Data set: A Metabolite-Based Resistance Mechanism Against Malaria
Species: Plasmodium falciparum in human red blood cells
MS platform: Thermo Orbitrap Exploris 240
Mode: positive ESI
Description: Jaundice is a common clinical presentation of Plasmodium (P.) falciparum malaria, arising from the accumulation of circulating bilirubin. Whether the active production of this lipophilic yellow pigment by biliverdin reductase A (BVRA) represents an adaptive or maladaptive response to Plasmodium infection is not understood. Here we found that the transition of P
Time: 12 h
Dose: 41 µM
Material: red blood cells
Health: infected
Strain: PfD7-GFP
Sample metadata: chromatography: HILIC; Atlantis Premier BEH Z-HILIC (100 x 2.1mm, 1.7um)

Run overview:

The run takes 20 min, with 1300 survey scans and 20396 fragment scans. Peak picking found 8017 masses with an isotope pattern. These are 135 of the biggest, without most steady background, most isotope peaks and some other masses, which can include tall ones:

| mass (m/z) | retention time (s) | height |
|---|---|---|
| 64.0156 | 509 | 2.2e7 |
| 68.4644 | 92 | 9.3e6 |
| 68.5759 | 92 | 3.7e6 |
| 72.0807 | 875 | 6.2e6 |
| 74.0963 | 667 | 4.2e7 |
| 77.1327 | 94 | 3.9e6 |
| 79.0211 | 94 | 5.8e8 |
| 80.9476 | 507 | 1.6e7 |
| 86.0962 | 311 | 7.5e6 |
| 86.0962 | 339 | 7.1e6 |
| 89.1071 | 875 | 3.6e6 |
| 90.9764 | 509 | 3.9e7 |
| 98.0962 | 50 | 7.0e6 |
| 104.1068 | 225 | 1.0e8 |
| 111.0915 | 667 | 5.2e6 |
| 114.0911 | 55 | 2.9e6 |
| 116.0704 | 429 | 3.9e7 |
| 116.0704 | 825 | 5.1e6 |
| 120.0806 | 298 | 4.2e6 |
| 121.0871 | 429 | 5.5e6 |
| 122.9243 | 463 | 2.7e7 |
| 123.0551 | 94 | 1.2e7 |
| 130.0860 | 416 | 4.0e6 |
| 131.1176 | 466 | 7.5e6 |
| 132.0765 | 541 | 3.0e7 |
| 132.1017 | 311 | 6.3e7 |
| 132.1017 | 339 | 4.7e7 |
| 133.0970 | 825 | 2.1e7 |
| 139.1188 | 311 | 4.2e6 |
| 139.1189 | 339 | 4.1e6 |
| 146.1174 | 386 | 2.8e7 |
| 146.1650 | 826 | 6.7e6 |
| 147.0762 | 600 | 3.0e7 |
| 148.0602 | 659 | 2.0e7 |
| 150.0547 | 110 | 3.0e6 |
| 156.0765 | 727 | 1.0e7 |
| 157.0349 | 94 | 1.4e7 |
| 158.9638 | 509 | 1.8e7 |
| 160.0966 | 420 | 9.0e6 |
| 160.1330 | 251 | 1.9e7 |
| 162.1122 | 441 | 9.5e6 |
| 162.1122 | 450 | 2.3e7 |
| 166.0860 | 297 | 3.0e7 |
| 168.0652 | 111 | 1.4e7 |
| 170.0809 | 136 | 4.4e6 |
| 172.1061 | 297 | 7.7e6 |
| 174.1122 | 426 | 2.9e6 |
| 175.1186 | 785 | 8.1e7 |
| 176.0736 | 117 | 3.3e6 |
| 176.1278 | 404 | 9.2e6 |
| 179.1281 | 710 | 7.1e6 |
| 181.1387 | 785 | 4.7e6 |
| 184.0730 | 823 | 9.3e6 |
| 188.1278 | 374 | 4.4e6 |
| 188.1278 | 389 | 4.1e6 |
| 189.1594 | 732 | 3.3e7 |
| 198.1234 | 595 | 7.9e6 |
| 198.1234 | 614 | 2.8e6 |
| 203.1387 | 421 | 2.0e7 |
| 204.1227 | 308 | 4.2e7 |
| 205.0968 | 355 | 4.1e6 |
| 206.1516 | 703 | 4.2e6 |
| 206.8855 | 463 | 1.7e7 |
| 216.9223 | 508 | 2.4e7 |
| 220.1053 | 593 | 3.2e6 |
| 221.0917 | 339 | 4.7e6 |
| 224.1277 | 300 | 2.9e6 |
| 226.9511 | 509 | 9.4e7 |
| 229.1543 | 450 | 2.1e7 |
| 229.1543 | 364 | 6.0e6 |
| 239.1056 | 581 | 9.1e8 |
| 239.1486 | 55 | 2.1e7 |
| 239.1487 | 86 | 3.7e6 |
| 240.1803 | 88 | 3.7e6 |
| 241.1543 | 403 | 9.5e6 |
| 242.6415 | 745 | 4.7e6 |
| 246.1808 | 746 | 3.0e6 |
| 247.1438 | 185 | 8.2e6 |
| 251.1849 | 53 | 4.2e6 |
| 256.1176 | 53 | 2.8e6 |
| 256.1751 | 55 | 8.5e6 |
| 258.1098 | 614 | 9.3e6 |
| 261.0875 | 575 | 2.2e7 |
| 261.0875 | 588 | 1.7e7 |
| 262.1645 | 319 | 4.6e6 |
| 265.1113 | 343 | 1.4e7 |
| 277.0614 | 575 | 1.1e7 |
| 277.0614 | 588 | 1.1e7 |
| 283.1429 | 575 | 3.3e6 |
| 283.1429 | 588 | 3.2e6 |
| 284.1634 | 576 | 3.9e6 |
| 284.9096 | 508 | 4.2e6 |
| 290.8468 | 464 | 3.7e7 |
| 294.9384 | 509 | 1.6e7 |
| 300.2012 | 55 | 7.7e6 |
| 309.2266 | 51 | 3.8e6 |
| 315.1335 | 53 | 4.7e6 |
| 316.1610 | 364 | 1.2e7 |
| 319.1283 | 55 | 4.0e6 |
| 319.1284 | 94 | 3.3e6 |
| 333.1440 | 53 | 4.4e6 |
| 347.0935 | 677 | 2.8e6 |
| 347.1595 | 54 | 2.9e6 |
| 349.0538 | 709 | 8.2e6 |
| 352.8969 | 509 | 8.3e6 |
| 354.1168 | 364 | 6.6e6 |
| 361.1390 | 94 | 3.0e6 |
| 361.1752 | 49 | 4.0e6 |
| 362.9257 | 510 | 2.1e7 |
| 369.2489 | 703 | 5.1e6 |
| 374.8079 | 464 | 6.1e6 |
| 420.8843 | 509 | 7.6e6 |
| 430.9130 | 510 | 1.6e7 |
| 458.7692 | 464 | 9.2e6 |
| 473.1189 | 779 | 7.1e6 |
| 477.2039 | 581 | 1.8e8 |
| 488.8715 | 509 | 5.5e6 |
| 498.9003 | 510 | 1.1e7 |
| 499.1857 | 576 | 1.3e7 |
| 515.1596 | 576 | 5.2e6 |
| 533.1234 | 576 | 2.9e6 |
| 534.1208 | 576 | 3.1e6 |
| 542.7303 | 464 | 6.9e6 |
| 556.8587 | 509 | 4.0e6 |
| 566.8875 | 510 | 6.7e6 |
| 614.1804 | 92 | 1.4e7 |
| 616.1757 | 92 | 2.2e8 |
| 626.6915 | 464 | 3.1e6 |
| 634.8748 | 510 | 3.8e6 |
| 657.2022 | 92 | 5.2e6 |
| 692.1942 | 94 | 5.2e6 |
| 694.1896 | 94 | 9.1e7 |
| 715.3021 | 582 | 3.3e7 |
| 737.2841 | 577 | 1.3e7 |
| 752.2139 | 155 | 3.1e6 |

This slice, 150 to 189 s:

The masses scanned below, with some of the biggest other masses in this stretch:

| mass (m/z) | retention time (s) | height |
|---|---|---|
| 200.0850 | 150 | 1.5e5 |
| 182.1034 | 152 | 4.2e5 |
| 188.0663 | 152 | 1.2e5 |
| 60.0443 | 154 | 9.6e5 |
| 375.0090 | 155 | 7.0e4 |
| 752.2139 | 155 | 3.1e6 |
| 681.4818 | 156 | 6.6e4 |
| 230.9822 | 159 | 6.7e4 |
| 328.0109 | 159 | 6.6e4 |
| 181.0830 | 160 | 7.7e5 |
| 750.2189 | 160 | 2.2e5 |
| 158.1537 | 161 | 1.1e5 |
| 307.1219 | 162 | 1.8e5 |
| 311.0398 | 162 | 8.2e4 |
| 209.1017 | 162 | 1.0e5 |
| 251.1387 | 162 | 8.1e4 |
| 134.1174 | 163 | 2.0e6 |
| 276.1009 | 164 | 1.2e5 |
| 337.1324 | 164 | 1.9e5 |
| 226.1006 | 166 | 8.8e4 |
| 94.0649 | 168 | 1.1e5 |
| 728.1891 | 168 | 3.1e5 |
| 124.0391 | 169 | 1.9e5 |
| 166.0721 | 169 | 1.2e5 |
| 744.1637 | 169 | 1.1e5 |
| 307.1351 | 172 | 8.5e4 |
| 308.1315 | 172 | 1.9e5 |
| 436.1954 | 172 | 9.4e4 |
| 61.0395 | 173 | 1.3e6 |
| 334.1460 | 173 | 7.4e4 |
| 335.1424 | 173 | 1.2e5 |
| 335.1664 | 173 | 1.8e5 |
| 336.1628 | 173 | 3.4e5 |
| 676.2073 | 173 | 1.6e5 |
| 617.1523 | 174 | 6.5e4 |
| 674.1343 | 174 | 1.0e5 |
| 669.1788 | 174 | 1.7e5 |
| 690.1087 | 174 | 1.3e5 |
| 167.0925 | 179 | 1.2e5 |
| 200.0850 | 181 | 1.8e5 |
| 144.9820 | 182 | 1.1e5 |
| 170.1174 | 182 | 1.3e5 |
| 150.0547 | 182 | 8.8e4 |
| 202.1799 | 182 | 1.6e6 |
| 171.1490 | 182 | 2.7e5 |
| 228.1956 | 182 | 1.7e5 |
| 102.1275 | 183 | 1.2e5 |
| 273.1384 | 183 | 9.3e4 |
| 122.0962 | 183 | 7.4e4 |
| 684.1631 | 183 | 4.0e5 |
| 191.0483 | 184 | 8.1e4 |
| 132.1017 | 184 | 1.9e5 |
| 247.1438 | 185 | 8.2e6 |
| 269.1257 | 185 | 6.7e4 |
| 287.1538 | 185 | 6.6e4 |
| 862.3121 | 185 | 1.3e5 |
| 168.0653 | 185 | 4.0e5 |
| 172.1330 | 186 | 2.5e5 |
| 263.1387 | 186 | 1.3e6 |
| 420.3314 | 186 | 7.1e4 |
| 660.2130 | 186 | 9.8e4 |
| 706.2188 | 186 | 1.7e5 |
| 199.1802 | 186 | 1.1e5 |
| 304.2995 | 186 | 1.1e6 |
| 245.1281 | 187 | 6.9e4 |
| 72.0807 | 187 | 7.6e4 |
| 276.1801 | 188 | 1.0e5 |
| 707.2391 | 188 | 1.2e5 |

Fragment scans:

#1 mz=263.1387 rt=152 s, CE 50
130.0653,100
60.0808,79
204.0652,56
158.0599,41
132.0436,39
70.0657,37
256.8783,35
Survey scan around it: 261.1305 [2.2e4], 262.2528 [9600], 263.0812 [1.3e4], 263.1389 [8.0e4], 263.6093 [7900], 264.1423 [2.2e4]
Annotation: Fragment formulas: 204.0652 C11H10NO3+, 130.0653 C9H8N+, 60.0808 C3H10N+. Composition C14H19N2O3+; not identified further. (p = 1.00)

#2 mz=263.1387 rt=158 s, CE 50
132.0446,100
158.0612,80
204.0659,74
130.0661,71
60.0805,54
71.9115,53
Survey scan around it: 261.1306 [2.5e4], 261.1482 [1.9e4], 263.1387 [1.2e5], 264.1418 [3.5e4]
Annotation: Fragments: 204.0659 C11H10NO3+, 132.0446 C8H6NO+, 60.0805 C3H10N+. Composition C14H19N2O3+; not identified further. (p = 1.00)

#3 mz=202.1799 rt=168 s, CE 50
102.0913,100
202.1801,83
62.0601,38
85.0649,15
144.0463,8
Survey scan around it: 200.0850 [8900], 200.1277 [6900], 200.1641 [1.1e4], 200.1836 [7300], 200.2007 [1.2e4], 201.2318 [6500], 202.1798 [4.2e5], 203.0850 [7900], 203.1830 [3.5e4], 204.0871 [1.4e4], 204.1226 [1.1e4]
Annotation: Fragments: 102.0913 C5H12NO+, 85.0649 C5H9O+, 62.0601 C2H8NO+. [M+H]+ of C11H23NO2, probably 4-Hydroxy-1-(2-hydroxyethyl)-2,2,6,6-tetramethylpiperidine, CC1(C)CC(O)CC(C)(C)N1CCO. (p = 0.78). Likely class: Piperidines.
Chance of each structure for C11H23NO2 [M+H]+: 4-Hydroxy-1-(2-hydroxyethyl)-2,2,6,6-tetramethylpiperidine, CC1(C)CC(O)CC(C)(C)N1CCO 0.78 | 1-(2-hydroxyethyl)-2,2,5,6-tetramethylpiperidin-4-ol, CC1C(O)CC(C)(C)N(CCO)C1C 0.04 | 1-(2-hydroxyethyl)-2,2,5,5-tetramethylpiperidin-4-ol, CC1(C)CN(CCO)C(C)(C)CC1O 0.04 | none of these 0.14

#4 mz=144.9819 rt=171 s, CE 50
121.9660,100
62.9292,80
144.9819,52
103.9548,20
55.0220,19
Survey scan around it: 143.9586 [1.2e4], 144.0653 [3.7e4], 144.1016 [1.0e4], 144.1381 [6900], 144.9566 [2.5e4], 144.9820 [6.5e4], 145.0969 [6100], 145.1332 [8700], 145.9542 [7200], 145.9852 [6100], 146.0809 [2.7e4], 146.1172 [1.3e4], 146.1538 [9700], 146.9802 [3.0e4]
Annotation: Reads as inorganic or metal-containing ion. (p = 0.65)

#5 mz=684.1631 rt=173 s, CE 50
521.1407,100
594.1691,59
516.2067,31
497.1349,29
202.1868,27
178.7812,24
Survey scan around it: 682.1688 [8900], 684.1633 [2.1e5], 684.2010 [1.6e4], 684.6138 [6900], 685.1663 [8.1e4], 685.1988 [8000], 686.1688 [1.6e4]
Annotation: Reads as siloxane background ion. A better scan would help confirm this. (p = 0.93)

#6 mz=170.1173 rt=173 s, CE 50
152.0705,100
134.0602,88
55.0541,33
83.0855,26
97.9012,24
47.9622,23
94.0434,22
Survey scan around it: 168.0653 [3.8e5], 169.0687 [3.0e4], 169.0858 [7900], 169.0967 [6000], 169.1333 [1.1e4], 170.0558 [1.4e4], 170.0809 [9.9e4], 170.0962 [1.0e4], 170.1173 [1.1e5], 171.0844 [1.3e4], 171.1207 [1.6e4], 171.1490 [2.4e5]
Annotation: Best ion formula, uncertain: C9H16NO2+. A better scan would help confirm this. Some main peaks are unassigned, so the spectrum may be mixed. The spectrum may be mixed.

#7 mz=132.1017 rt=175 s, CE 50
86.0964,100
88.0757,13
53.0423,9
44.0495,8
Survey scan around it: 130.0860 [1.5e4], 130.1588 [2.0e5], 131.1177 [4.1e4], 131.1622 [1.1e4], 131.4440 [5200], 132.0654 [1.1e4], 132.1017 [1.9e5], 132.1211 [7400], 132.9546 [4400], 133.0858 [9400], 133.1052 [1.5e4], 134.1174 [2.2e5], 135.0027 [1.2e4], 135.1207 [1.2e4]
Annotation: Fragment formulas: 88.0757 C4H10NO+, 86.0964 C5H12N+, 44.0495 C2H6N+. C6H14NO2+; most likely C6H13NO2 as [M+H]+. No structure assigned. (p = 0.94). Likely class: Carboxylic acids and derivatives.
Chance of each structure for C6H13NO2 [M+H]+: Leucine, CC(C)CC(N)C(=O)O 0.14 | Norleucine, CCCCC(N)C(=O)O 0.03 | none of these 0.83

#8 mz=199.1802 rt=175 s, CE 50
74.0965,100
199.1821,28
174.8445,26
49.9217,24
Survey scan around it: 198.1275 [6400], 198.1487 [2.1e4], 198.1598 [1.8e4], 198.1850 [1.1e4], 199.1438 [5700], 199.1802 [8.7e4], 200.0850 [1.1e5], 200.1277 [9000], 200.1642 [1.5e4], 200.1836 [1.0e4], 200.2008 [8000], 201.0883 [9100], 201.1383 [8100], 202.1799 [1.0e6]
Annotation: Composition C11H23N2O+; not identified further. (p = 0.93)

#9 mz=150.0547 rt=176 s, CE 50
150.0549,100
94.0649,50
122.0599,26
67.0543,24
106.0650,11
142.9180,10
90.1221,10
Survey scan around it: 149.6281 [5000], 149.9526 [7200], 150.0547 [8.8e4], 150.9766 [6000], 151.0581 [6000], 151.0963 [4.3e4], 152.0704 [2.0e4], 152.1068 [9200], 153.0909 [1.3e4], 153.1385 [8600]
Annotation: Composition C8H8NO2+; not identified further. (p = 1.00)

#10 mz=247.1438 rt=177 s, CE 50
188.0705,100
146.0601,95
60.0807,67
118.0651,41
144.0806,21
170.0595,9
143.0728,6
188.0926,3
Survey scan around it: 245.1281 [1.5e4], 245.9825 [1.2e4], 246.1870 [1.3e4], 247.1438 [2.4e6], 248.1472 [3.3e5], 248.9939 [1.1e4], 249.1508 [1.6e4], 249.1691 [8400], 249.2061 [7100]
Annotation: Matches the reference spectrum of Hypaphorine. Formula C14H18N2O2, ion [M+H]+, structure C[N+](C)(C)C(Cc1c[nH]c2ccccc12)C(=O)[O-]. No standard was run, so an isomer is possible.

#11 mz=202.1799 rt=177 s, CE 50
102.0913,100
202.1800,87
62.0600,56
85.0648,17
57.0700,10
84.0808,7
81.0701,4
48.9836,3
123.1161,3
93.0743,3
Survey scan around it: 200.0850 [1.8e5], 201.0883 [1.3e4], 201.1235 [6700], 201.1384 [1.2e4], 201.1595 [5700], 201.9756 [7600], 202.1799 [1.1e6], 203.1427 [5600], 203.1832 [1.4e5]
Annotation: [M+H]+ of 4-Hydroxy-1-(2-hydroxyethyl)-2,2,6,6-tetramethylpiperidine (C11H23NO2); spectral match. CC1(C)CC(O)CC(C)(C)N1CCO

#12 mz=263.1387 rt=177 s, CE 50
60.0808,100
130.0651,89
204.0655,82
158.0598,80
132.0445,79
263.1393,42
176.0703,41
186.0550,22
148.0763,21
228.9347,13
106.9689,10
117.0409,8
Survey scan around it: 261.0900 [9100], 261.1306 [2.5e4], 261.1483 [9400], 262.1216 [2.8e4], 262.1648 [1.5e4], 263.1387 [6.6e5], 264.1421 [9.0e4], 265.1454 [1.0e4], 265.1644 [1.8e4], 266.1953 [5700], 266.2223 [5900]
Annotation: Peaks explained: 204.0655 C11H10NO3+, 130.0651 C9H8N+, 60.0808 C3H10N+. Composition C14H19N2O3+; not identified further. (p = 1.00)

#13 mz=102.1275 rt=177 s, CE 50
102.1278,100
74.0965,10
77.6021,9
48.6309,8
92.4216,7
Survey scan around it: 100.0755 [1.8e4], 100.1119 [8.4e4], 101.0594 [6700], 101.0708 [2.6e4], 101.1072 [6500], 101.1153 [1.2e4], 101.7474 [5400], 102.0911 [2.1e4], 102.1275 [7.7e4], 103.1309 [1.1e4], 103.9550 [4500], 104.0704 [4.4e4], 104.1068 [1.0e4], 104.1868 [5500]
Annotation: Mass differences fit C2H4 to 74.0965. Composition C6H16N+; not identified further. A better scan would help confirm this.

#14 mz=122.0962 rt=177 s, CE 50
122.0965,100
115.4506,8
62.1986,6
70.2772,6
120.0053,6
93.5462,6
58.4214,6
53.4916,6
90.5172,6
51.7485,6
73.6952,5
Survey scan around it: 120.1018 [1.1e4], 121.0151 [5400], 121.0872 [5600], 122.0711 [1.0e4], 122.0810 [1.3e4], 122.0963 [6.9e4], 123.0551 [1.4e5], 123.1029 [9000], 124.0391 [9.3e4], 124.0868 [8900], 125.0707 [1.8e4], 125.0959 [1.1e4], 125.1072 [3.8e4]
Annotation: Best ion formula, uncertain: C8H12N+. Another ion of the same compound would help confirm this.

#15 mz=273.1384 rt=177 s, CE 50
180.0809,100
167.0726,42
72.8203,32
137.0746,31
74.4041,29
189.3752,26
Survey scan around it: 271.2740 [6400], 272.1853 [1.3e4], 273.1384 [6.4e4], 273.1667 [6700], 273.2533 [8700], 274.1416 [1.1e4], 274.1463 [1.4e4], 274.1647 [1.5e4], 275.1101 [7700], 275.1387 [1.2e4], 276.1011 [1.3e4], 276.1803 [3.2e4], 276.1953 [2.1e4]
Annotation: Composition C19H17N2+; not identified further. A better scan would help confirm this. (p = 0.97).
Chance of each structure for C19H16N2 [M+H]+: 9-(2-pyridin-2-ylethyl)carbazole, c1ccc(CCn2c3ccccc3c3ccccc32)nc1 0.07 | 9-(2-pyridin-4-ylethyl)carbazole, c1ccc2c(c1)c1ccccc1n2CCc1ccncc1 0.05 | none of these 0.88

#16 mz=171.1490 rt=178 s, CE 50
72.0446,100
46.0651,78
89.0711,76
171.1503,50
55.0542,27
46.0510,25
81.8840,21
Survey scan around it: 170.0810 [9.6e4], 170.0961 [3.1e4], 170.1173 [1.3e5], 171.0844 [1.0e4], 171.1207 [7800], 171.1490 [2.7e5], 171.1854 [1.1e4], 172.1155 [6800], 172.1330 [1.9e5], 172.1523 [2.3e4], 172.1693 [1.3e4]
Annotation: Best structure, with high confidence: 3-Cyclohexyl-1,1-dimethylurea, CN(C)C(=O)NC1CCCCC1 (C9H18N2O, [M+H]+). (p = 0.90).
Chance of each structure for C9H18N2O [M+H]+: 3-Cyclohexyl-1,1-dimethylurea, CN(C)C(=O)NC1CCCCC1 0.90 | none of these 0.10

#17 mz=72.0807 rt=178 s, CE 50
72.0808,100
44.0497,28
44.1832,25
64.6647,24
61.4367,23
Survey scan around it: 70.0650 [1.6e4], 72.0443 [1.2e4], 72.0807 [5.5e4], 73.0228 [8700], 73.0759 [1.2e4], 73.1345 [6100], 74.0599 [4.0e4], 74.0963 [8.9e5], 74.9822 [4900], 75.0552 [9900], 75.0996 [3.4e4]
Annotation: Mass differences fit C2H4 to 44.0497. Composition C4H10N+; not identified further. A better scan would help confirm this.

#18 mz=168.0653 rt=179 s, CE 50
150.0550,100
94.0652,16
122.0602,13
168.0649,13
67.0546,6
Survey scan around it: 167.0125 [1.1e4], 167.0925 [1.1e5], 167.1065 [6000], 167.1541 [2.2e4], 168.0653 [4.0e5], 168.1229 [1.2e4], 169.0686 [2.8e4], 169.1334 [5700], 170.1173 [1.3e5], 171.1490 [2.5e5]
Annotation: C8H10NO3+; most likely C8H9NO3 as [M+H]+. No structure assigned. (p = 1.00). Likely class: Pyridines and derivatives.
Chance of each structure for C8H9NO3 [M+H]+: Pyridoxal, Cc1ncc(CO)c(C=O)c1O 0.15 | none of these 0.85

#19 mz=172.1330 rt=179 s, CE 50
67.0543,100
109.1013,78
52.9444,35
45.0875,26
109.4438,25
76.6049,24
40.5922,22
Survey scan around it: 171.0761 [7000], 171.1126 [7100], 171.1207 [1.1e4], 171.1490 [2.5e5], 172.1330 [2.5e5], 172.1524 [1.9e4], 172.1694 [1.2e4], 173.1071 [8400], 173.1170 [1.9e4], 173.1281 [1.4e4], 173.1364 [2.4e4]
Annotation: Assigned ions: 109.1013 C8H13+, 67.0543 C5H7+. Composition C9H18NO2+; not identified further. (p = 0.99)

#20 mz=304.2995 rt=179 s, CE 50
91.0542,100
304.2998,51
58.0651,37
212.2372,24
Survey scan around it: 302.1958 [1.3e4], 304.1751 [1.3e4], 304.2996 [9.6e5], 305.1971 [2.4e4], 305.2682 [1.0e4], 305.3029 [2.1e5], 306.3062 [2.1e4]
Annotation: Fragments: 212.2372 C14H30N+, 91.0542 C7H7+, 58.0651 C3H8N+. [M]+ of C21H38N: Benzododecinium, CCCCCCCCCCCC[N+](C)(C)Cc1ccccc1, or an isomer much like it. (p = 0.97)

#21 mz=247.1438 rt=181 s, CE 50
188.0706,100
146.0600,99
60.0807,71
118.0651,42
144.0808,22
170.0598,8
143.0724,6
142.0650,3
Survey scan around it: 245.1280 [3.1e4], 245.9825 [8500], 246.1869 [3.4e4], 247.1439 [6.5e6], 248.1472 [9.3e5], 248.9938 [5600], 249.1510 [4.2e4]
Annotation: Neutral formula C14H18N2O2 ([M+H]+); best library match Hypaphorine, SMILES C[N+](C)(C)C(Cc1c[nH]c2ccccc12)C(=O)[O-]. Isomers are not excluded.

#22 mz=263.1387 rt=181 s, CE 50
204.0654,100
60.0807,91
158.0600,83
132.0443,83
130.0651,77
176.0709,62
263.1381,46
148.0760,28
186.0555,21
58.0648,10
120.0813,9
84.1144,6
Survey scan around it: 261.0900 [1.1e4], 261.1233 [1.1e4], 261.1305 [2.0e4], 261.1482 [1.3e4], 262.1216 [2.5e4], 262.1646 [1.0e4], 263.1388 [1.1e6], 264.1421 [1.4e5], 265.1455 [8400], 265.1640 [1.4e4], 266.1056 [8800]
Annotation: Composition C14H19N2O3+; not identified further. (p = 1.00)

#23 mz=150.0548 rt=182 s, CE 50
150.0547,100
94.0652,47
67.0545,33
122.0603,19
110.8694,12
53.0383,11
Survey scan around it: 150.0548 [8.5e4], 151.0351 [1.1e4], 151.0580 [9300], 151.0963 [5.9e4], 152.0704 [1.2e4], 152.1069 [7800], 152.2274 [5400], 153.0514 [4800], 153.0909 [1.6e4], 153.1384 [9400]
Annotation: Composition C8H8NO2+; not identified further. (p = 1.00)

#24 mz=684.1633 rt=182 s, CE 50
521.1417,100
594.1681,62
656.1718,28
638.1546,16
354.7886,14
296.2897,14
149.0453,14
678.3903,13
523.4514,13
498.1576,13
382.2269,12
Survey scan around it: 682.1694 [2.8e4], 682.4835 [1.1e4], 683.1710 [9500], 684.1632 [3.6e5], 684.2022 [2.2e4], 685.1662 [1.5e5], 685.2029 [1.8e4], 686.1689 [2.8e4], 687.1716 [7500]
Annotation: Formula C24H26FN9O14 ([M+H]+), rings plus double bonds: 16. No structure assigned.

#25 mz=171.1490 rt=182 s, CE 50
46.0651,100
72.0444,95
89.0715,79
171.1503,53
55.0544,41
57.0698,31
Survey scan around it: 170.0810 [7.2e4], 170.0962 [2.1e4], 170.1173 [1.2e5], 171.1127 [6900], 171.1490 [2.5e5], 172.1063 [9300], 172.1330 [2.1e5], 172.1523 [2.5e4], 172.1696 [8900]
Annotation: Fragment formulas: 89.0715 C3H9N2O+, 72.0444 C3H6NO+, 55.0544 C4H7+, 46.0651 C2H8N+. Best structure, with high confidence: 3-Cyclohexyl-1,1-dimethylurea, CN(C)C(=O)NC1CCCCC1 (C9H18N2O, [M+H]+). (p = 0.91). Likely class: Organic carbonic acids and derivatives.
Chance of each structure for C9H18N2O [M+H]+: 3-Cyclohexyl-1,1-dimethylurea, CN(C)C(=O)NC1CCCCC1 0.91 | none of these 0.09

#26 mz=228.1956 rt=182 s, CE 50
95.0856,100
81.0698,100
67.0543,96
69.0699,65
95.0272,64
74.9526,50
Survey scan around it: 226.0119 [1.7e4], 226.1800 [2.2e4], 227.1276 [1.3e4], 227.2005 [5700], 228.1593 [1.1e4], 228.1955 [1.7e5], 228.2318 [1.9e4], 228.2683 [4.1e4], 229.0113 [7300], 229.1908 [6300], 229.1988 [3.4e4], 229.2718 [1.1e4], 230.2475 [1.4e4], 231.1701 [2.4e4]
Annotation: Composition C13H26NO2+; not identified further. (p = 1.00)

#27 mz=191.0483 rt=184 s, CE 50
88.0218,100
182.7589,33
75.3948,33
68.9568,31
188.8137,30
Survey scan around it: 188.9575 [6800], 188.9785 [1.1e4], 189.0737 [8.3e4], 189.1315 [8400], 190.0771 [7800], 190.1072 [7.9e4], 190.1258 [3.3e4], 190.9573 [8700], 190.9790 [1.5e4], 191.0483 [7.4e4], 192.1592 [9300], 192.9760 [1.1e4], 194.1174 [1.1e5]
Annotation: Best ion formula, uncertain: C6H11N2O3S+. Some main peaks are unassigned, so the spectrum may be mixed.

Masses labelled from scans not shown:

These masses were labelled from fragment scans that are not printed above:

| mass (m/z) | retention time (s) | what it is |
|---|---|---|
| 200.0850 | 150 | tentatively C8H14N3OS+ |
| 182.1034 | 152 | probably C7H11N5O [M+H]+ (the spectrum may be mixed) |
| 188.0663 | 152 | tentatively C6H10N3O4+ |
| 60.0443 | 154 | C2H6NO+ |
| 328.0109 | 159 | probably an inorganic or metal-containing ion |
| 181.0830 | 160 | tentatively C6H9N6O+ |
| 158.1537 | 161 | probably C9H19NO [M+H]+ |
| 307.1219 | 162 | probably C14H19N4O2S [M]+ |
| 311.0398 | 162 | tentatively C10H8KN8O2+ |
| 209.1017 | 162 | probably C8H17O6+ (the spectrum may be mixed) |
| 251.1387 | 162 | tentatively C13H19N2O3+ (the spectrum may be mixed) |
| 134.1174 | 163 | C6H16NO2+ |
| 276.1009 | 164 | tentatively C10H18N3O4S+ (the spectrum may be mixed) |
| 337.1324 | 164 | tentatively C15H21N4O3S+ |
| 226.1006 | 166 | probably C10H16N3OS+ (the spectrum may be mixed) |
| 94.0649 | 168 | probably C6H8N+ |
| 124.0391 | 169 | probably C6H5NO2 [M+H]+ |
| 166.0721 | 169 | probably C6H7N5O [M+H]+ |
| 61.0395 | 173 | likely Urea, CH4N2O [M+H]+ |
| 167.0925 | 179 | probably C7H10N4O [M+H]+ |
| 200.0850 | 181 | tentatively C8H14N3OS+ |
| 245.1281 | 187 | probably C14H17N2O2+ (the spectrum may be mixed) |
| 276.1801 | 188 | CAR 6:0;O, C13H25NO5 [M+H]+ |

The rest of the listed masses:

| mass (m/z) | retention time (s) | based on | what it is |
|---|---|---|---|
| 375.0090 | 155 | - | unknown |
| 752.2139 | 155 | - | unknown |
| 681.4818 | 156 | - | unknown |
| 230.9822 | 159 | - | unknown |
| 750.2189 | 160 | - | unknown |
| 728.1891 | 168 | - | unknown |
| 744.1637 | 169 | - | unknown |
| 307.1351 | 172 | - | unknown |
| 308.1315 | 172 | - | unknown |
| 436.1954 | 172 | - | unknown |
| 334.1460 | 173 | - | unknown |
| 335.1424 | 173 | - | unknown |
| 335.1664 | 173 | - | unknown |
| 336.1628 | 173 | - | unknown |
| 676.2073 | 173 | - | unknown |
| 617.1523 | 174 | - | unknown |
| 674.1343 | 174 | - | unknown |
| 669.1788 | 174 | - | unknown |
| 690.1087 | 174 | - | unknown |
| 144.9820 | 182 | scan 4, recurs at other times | probably an inorganic or metal-containing ion (perhaps background, or a peak's tail) |
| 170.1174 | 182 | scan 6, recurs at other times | tentatively C9H16NO2+ (the spectrum may be mixed) (perhaps background, or a peak's tail) |
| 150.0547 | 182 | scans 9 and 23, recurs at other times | C8H8NO2+ (perhaps background, or a peak's tail) |
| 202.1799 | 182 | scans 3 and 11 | likely 4-Hydroxy-1-(2-hydroxyethyl)-2,2,6,6-tetramethylpiperidine, C11H23NO2 [M+H]+, usually a lab contaminant |
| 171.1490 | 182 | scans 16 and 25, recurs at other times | 3-Cyclohexyl-1,1-dimethylurea, C9H18N2O [M+H]+ (perhaps background, or a peak's tail) |
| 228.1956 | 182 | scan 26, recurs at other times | C13H26NO2+ (perhaps background, or a peak's tail) |
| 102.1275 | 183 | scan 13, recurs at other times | probably C6H16N+ (perhaps background, or a peak's tail) |
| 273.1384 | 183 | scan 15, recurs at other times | probably C19H17N2+ (perhaps background, or a peak's tail) |
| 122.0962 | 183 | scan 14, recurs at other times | tentatively C8H12N+ (perhaps background, or a peak's tail) |
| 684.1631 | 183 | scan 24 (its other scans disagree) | probably C24H26FN9O14 [M+H]+ |
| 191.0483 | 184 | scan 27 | tentatively C6H11N2O3S+ (the spectrum may be mixed) |
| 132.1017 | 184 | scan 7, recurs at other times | probably C6H13NO2 [M+H]+ (perhaps background, or a peak's tail) |
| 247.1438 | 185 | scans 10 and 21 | putatively Hypaphorine, C14H18N2O2 [M+H]+ |
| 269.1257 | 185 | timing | probably [M+Na]+ of the molecule that gives 247.1438 (putatively Hypaphorine) |
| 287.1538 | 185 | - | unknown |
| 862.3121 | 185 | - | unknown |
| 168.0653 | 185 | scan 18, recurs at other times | probably C8H9NO3 [M+H]+ (perhaps background, or a peak's tail) |
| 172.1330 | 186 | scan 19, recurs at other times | C9H18NO2+ (perhaps background, or a peak's tail) |
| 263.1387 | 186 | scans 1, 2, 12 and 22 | C14H19N2O3+ |
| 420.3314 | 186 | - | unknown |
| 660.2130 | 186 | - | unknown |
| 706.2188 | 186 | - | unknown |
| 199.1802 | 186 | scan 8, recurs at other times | C11H23N2O+ (perhaps background, or a peak's tail) |
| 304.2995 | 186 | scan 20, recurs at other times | Benzododecinium or an isomer, C21H38N [M]+, usually a lab contaminant (perhaps background, or a peak's tail) |
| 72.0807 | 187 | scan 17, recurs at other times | probably C4H10N+ (perhaps background, or a peak's tail) |
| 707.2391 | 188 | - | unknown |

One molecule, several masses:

- At 185 s, 2 masses probably come from one molecule, putatively Hypaphorine (C14H18N2O2): 247.1438 [M+H]+ and 269.1257 [M+Na]+.